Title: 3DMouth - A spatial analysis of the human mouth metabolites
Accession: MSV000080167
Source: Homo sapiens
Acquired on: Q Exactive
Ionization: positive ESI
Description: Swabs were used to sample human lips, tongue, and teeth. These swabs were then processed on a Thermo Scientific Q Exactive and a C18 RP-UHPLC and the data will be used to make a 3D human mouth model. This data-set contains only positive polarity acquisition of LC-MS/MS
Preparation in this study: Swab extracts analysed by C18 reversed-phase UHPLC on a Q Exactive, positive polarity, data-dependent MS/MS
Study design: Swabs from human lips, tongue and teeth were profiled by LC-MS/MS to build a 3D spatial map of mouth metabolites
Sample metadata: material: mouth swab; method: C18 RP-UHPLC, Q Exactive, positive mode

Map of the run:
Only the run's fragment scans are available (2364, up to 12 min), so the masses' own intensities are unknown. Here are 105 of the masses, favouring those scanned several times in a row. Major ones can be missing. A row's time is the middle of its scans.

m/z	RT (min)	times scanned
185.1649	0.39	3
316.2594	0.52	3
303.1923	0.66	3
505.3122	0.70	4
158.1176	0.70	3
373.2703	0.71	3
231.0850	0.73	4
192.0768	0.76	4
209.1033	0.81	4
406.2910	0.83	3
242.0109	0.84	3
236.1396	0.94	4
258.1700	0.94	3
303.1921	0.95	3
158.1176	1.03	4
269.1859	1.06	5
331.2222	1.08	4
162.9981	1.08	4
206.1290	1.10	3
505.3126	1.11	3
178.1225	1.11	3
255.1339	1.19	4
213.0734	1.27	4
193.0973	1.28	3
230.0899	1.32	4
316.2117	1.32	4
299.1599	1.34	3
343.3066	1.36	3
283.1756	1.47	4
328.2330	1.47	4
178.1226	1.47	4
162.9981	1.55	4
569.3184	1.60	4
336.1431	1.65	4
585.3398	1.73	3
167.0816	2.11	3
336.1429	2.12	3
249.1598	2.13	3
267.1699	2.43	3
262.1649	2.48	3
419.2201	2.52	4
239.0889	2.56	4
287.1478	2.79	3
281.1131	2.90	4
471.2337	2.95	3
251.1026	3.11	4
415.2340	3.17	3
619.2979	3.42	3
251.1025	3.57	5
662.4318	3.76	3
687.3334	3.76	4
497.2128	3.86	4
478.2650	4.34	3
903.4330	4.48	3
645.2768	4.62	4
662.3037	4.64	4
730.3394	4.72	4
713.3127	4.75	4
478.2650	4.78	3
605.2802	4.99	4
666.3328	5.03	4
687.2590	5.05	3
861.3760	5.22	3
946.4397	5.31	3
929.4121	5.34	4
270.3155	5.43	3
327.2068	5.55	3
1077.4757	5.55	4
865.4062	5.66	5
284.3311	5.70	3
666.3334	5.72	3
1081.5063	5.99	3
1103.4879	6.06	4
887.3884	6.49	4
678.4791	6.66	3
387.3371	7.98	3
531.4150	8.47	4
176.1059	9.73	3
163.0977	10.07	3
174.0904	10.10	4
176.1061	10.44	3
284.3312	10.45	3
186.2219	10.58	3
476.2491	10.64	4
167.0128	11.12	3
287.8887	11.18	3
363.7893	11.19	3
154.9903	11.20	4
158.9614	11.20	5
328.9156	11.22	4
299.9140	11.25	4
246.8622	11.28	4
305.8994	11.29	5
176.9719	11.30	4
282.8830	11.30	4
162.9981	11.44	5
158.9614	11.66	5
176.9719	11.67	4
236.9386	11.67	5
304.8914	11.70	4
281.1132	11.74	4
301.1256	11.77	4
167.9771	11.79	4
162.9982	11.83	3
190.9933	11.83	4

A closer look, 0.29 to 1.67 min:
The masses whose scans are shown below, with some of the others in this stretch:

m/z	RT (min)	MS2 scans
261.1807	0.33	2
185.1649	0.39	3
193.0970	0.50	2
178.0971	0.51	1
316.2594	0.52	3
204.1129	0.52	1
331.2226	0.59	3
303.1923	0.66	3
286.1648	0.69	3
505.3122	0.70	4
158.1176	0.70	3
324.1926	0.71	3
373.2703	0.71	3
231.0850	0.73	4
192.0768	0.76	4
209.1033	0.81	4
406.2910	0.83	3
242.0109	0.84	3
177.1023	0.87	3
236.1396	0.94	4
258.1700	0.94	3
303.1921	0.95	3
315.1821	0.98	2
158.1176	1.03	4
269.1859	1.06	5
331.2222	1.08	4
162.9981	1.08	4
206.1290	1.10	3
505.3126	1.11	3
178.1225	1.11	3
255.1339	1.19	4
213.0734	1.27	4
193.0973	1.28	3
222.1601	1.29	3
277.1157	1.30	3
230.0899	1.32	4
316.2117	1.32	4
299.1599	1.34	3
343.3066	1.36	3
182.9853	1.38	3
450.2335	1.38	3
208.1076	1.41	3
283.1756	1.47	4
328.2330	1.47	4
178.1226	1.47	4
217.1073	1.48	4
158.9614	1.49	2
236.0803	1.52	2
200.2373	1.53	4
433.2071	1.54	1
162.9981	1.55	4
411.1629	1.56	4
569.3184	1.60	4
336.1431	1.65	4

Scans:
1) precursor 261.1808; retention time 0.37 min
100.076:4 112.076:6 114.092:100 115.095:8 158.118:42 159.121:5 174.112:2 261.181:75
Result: Ion C12H25N2O4+, likely [M+H]+ of C12H24N2O4; structure open. (p = 0.97).
Assigned peaks:
  100.076 C5H10NO+
  112.076 C6H10NO+
  114.092 C6H12NO+
  158.118 C8H16NO2+
  261.181 precursor
Candidates for C12H24N2O4 [M+H]+, with the chance of each:
  [O-][N+]1(CCOCCN2CCOCC2)CCOCC1 (in silico) 0.12
  none of these 0.88

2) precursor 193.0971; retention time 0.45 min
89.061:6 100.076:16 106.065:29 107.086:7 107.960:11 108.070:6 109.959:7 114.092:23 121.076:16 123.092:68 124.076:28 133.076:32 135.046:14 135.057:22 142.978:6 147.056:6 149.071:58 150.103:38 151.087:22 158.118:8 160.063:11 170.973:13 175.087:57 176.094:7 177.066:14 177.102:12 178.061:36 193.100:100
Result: Composition C10H13N2O2+; not identified further. (p = 0.91).
Assigned peaks:
  100.076 C5H10NO+ (loss of C5H3NO)
  106.065 C7H8N+ (loss of C3H5NO2)
  107.086 C8H11+ (loss of C2H2N2O2)
  121.076 C7H9N2+ (loss of C3H4O2)
  123.092 C7H11N2+ (loss of C3H2O2)
  124.076 C7H10NO+ (loss of C3H3NO)
  133.076 C8H9N2+ (loss of C2H4O2)
  135.046 C8H7O2+ (loss of C2H6N2)
  135.057 C7H7N2O+ (loss of C3H6O)
  147.056 C8H7N2O+ (loss of C2H6O)
  149.071 C8H9N2O+ (loss of C2H4O)
  151.087 C8H11N2O+ (loss of C2H2O)
  175.087 C10H11N2O+ (loss of H2O)
  177.066 C9H9N2O2+ (loss of CH4)
  193.100 precursor

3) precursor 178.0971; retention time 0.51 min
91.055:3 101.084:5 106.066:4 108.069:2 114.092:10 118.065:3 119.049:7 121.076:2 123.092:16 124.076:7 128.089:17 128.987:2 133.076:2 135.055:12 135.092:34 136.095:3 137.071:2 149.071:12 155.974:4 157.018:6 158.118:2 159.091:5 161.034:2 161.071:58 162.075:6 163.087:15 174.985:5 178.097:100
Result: Composition C9H12N3O+; not identified further. Another ion of the same compound would help confirm this. (p = 0.93).
Assigned peaks:
  91.055 C7H7+ (loss of C2H5N3O)
  106.066 C7H8N+ (loss of C2H4N2O)
  118.065 C8H8N+ (loss of CH4N2O)
  119.049 C8H7O+ (loss of CH5N3)
  123.092 C7H11N2+ (loss of C2HNO)
  124.076 C7H10NO+ (loss of C2H2N2)
  135.055 C7H7N2O+ (loss of C2H5N)
  135.092 C8H11N2+ (loss of HNCO)
  149.071 C8H9N2O+ (loss of CH3N)
  161.071 C9H9N2O+ (loss of NH3)
  178.097 precursor

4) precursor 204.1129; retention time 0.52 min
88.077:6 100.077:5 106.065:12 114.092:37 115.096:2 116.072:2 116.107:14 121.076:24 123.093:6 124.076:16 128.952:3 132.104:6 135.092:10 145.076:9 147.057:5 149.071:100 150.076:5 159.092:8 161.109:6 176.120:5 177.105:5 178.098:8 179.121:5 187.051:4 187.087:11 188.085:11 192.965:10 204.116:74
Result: Ion C11H14N3O+, likely [M+H]+ of C11H13N3O; structure open. (p = 0.85).
Assigned peaks:
  88.077 C4H10NO+
  100.077 C5H10NO+
  106.065 C7H8N+ (loss of C4H6N2O)
  121.076 C7H9N2+ (loss of C4H5NO)
  123.093 C7H11N2+ (loss of C4H3NO)
  124.076 C7H10NO+ (loss of C4H4N2)
  135.092 C8H11N2+ (loss of C3H3NO)
  145.076 C9H9N2+ (loss of C2H5NO)
  147.057 C8H7N2O+ (loss of C3H7N)
  149.071 C8H9N2O+ (loss of C3H5N)
  159.092 C10H11N2+ (loss of CH3NO)
  161.109 C10H13N2+ (loss of HNCO)
  176.120 C10H14N3+ (loss of CO)
  177.105 C10H13N2O+ (loss of HCN)
  178.098 C9H12N3O+ (loss of C2H2)
  187.087 C11H11N2O+ (loss of NH3)
  188.085 C10H10N3O+ (loss of CH4)
  204.116 precursor

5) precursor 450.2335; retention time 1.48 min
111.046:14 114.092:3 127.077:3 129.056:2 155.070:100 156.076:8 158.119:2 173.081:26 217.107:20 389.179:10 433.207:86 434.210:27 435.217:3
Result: Likely 1,4,7,14,17,20-hexaoxacyclohexacosane-8,13,21,26-tetrone, O=C1CCCCC(=O)OCCOCCOC(=O)CCCCC(=O)OCCOCCO1 (C20H32O10, [M+NH4]+). (p = 0.74). Likely class: Carboxylic acids and derivatives.
Assigned peaks:
  111.046 C6H7O2+
  217.107 C10H17O5+
  389.179 C18H29O9+ (loss of C2H7NO)
  433.207 C20H33O10+ (loss of NH3)
Candidates for C20H32O10 [M+NH4]+, with the chance of each:
  1,4,7,14,17,20-hexaoxacyclohexacosane-8,13,21,26-tetrone, O=C1CCCCC(=O)OCCOCCOC(=O)CCCCC(=O)OCCOCCO1 0.74
  none of these 0.26

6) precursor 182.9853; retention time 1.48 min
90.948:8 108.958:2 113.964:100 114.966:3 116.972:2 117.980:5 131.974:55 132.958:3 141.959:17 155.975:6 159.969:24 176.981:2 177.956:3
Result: Reads as inorganic or metal-containing ion. (p = 0.80)

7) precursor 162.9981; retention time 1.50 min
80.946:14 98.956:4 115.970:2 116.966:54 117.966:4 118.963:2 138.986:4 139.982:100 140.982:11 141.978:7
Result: Reads as inorganic or metal-containing ion. (p = 0.80)

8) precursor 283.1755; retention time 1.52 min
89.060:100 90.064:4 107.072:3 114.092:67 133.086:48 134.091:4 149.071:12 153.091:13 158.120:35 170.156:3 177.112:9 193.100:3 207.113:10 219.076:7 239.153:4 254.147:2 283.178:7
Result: [M+H]+ of C12H26O7; best candidate, uncertain: Hexaethylene glycol, OCCOCCOCCOCCOCCOCCO. (p = 0.65). Likely class: Organooxygen compounds.
Assigned peaks:
  89.060 C4H9O2+
  133.086 C6H13O3+
  153.091 C9H13O2+
  177.112 C8H17O4+
  283.178 precursor
Candidates for C12H26O7 [M+H]+, with the chance of each:
  Hexaethylene glycol, OCCOCCOCCOCCOCCOCCO 0.65
  none of these 0.35

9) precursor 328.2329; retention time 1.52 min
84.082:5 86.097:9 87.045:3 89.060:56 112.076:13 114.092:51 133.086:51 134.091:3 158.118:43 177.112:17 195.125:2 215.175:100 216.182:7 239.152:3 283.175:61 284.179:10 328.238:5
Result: Best ion formula, uncertain: C14H34NO7+. (p = 0.85). Likely class: Organooxygen compounds. This scan alone may not settle the call.
Assigned peaks:
  89.060 C4H9O2+
  133.086 C6H13O3+
  158.118 C8H16NO2+
  177.112 C8H17O4+
  283.175 C12H27O7+ (loss of C2H7N)
  328.238 precursor

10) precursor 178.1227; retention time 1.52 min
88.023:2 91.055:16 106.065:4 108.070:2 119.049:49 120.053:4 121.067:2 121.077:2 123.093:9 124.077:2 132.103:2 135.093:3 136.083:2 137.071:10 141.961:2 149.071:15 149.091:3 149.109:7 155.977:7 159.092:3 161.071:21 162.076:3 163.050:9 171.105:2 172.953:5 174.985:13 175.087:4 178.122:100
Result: Composition C11H16NO+; not identified further.

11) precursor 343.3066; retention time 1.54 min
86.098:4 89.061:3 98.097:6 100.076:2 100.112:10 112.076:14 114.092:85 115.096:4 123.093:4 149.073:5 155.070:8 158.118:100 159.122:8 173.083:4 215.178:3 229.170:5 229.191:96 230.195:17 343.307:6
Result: By mass alone: 100.112 C6H14N+, 98.097 C6H12N+. Tentative formulas, best first: C18H39N4O2+, score 0.13.

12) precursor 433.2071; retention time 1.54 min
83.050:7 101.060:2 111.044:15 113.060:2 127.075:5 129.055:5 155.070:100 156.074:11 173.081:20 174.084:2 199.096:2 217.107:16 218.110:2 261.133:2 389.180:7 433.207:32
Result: [M+H]+ of C20H32O10; best candidate, uncertain: 1,4,7,14,17,20-hexaoxacyclohexacosane-8,13,21,26-tetrone, O=C1CCCCC(=O)OCCOCCOC(=O)CCCCC(=O)OCCOCCO1. (p = 0.67). Likely class: Carboxylic acids and derivatives.
Assigned peaks:
  83.050 C5H7O+
  111.044 C6H7O2+
  127.075 C7H11O2+
  129.055 C6H9O3+
  217.107 C10H17O5+
  389.180 C18H29O9+ (loss of C2H4O)
  433.207 precursor
Candidates for C20H32O10 [M+H]+, with the chance of each:
  1,4,7,14,17,20-hexaoxacyclohexacosane-8,13,21,26-tetrone, O=C1CCCCC(=O)OCCOCCOC(=O)CCCCC(=O)OCCOCCO1 0.67
  none of these 0.33

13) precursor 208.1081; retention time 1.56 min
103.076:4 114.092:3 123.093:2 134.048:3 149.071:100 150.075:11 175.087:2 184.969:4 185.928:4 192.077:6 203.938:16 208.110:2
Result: Ion C10H14N3O2+, likely [M+H]+ of C10H13N3O2; structure open. (p = 0.73).
Assigned peaks:
  149.071 C8H9N2O+ (loss of C2H5NO)
  192.077 C9H10N3O2+ (loss of CH4)
  208.110 precursor

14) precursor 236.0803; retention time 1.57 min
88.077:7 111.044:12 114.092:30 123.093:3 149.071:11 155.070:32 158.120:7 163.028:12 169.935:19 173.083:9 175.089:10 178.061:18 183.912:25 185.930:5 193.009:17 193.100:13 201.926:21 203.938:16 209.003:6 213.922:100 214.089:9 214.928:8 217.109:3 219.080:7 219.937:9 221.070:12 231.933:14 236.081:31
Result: By mass alone: 88.077 C4H10NO+.

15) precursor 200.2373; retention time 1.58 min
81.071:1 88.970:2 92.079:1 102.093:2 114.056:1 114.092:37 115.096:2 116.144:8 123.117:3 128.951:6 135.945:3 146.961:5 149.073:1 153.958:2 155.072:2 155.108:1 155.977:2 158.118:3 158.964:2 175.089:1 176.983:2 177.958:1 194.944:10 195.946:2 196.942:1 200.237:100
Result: Best ion formula, uncertain: C13H30N+.

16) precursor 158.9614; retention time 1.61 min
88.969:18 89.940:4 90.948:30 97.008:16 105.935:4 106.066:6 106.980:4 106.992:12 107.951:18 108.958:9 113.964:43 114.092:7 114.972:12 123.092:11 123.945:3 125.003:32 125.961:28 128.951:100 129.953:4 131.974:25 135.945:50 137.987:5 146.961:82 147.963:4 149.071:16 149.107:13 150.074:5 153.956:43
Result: Reads as salt cluster ion. (p = 0.80)

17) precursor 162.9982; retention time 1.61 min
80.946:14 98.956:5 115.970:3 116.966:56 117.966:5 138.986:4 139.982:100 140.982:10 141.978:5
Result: Reads as inorganic or metal-containing ion. (p = 0.80)

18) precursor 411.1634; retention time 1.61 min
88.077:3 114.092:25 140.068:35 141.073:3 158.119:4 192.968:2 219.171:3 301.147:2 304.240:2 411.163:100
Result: Ion C16H23N6O7+, likely [M+H]+ of C16H22N6O7; structure open. This scan alone may not settle the call. (p = 0.73).
Assigned peaks:
  88.077 C4H10NO+
  114.092 C6H12NO+
  158.119 C8H16NO2+
  411.163 precursor

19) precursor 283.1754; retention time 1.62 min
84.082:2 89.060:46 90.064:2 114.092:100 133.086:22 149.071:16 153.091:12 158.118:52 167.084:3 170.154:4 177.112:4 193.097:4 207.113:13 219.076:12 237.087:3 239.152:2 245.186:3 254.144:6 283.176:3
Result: Best ion formula, uncertain: C12H27O7+. Much of the strong signal is not assigned to this ion.

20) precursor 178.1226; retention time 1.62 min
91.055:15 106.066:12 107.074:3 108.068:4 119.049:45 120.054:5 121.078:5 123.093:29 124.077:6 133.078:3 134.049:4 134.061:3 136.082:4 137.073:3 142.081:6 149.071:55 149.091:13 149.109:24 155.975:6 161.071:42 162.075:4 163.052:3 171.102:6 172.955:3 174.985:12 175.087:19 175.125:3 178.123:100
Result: Best ion formula, uncertain: C11H16NO+. Much of the strong signal is not assigned to this ion.

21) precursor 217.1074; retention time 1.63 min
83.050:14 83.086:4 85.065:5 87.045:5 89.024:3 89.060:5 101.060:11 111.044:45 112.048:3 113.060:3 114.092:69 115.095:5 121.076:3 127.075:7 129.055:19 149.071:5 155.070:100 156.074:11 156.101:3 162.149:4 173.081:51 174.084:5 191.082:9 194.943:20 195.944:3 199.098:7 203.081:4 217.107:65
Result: Best ion formula, uncertain: C10H17O5+. (p = 0.78). Likely class: Carboxylic acids and derivatives.
Assigned peaks:
  83.050 C5H7O+
  85.065 C5H9O+
  87.045 C4H7O2+
  89.060 C4H9O2+
  101.060 C5H9O2+
  111.044 C6H7O2+
  127.075 C7H11O2+ (loss of C3H6O3)
  129.055 C6H9O3+ (loss of C4H8O2)
  199.098 C10H15O4+ (loss of H2O)
  217.107 precursor

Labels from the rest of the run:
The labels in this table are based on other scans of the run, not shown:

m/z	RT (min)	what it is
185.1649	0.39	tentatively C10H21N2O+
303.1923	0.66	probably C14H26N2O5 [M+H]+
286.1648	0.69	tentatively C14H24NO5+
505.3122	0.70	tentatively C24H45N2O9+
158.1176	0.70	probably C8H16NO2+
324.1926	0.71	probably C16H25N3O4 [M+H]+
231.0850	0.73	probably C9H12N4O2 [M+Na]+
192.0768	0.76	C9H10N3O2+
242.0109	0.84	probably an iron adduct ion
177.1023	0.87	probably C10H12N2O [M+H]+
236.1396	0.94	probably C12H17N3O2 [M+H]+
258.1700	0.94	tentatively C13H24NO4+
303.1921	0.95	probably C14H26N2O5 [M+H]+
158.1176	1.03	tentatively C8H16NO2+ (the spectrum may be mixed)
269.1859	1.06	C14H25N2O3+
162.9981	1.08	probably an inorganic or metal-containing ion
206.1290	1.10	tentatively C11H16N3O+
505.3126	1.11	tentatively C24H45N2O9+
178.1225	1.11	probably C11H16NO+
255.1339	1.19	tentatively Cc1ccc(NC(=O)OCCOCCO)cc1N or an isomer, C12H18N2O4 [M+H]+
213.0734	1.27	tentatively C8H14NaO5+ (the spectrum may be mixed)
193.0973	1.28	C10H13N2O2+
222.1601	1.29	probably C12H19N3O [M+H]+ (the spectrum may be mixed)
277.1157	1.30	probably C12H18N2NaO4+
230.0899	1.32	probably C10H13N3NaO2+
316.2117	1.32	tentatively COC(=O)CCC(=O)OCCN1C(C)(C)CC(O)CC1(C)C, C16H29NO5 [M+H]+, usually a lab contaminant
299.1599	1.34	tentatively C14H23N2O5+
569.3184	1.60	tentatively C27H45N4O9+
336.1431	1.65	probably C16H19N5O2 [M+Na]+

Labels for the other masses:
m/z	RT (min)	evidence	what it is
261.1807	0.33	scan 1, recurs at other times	probably C12H24N2O4 [M+H]+ (perhaps background, or a peak's tail)
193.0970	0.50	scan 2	C10H13N2O2+
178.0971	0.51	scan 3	probably C9H12N3O+
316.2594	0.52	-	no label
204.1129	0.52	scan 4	probably C11H13N3O [M+H]+
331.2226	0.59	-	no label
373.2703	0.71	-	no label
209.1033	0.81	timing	probably [M+H]+ of the molecule that gives 231.0850 (C9H12N4O2)
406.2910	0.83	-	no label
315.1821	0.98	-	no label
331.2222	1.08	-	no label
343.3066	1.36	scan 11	no label
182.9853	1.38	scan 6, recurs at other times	probably an inorganic or metal-containing ion (perhaps background, or a peak's tail)
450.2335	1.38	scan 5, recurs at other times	likely 1,4,7,14,17,20-hexaoxacyclohexacosane-8,13,21,26-tetrone, C20H32O10 [M+NH4]+, usually a lab contaminant (perhaps background, or a peak's tail)
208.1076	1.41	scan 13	probably C10H13N3O2 [M+H]+
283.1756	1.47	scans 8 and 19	tentatively Hexaethylene glycol, C12H26O7 [M+H]+, usually a lab contaminant
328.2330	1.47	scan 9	tentatively C14H34NO7+
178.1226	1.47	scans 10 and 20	probably C11H16NO+
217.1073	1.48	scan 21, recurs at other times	tentatively C10H17O5+ (perhaps background, or a peak's tail)
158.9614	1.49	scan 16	probably a salt cluster ion
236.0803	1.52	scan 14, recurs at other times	no label (perhaps background, or a peak's tail)
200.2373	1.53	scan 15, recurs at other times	tentatively C13H30N+ (perhaps background, or a peak's tail)
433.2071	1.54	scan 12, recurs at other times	tentatively 1,4,7,14,17,20-hexaoxacyclohexacosane-8,13,21,26-tetrone, C20H32O10 [M+H]+, usually a lab contaminant (perhaps background, or a peak's tail)
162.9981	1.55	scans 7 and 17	probably an inorganic or metal-containing ion
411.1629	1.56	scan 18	probably C16H22N6O7 [M+H]+

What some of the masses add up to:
- At 0.73 min, 2 masses probably come from one molecule, C9H12N4O2: 231.0850 [M+Na]+ and 209.1033 [M+H]+.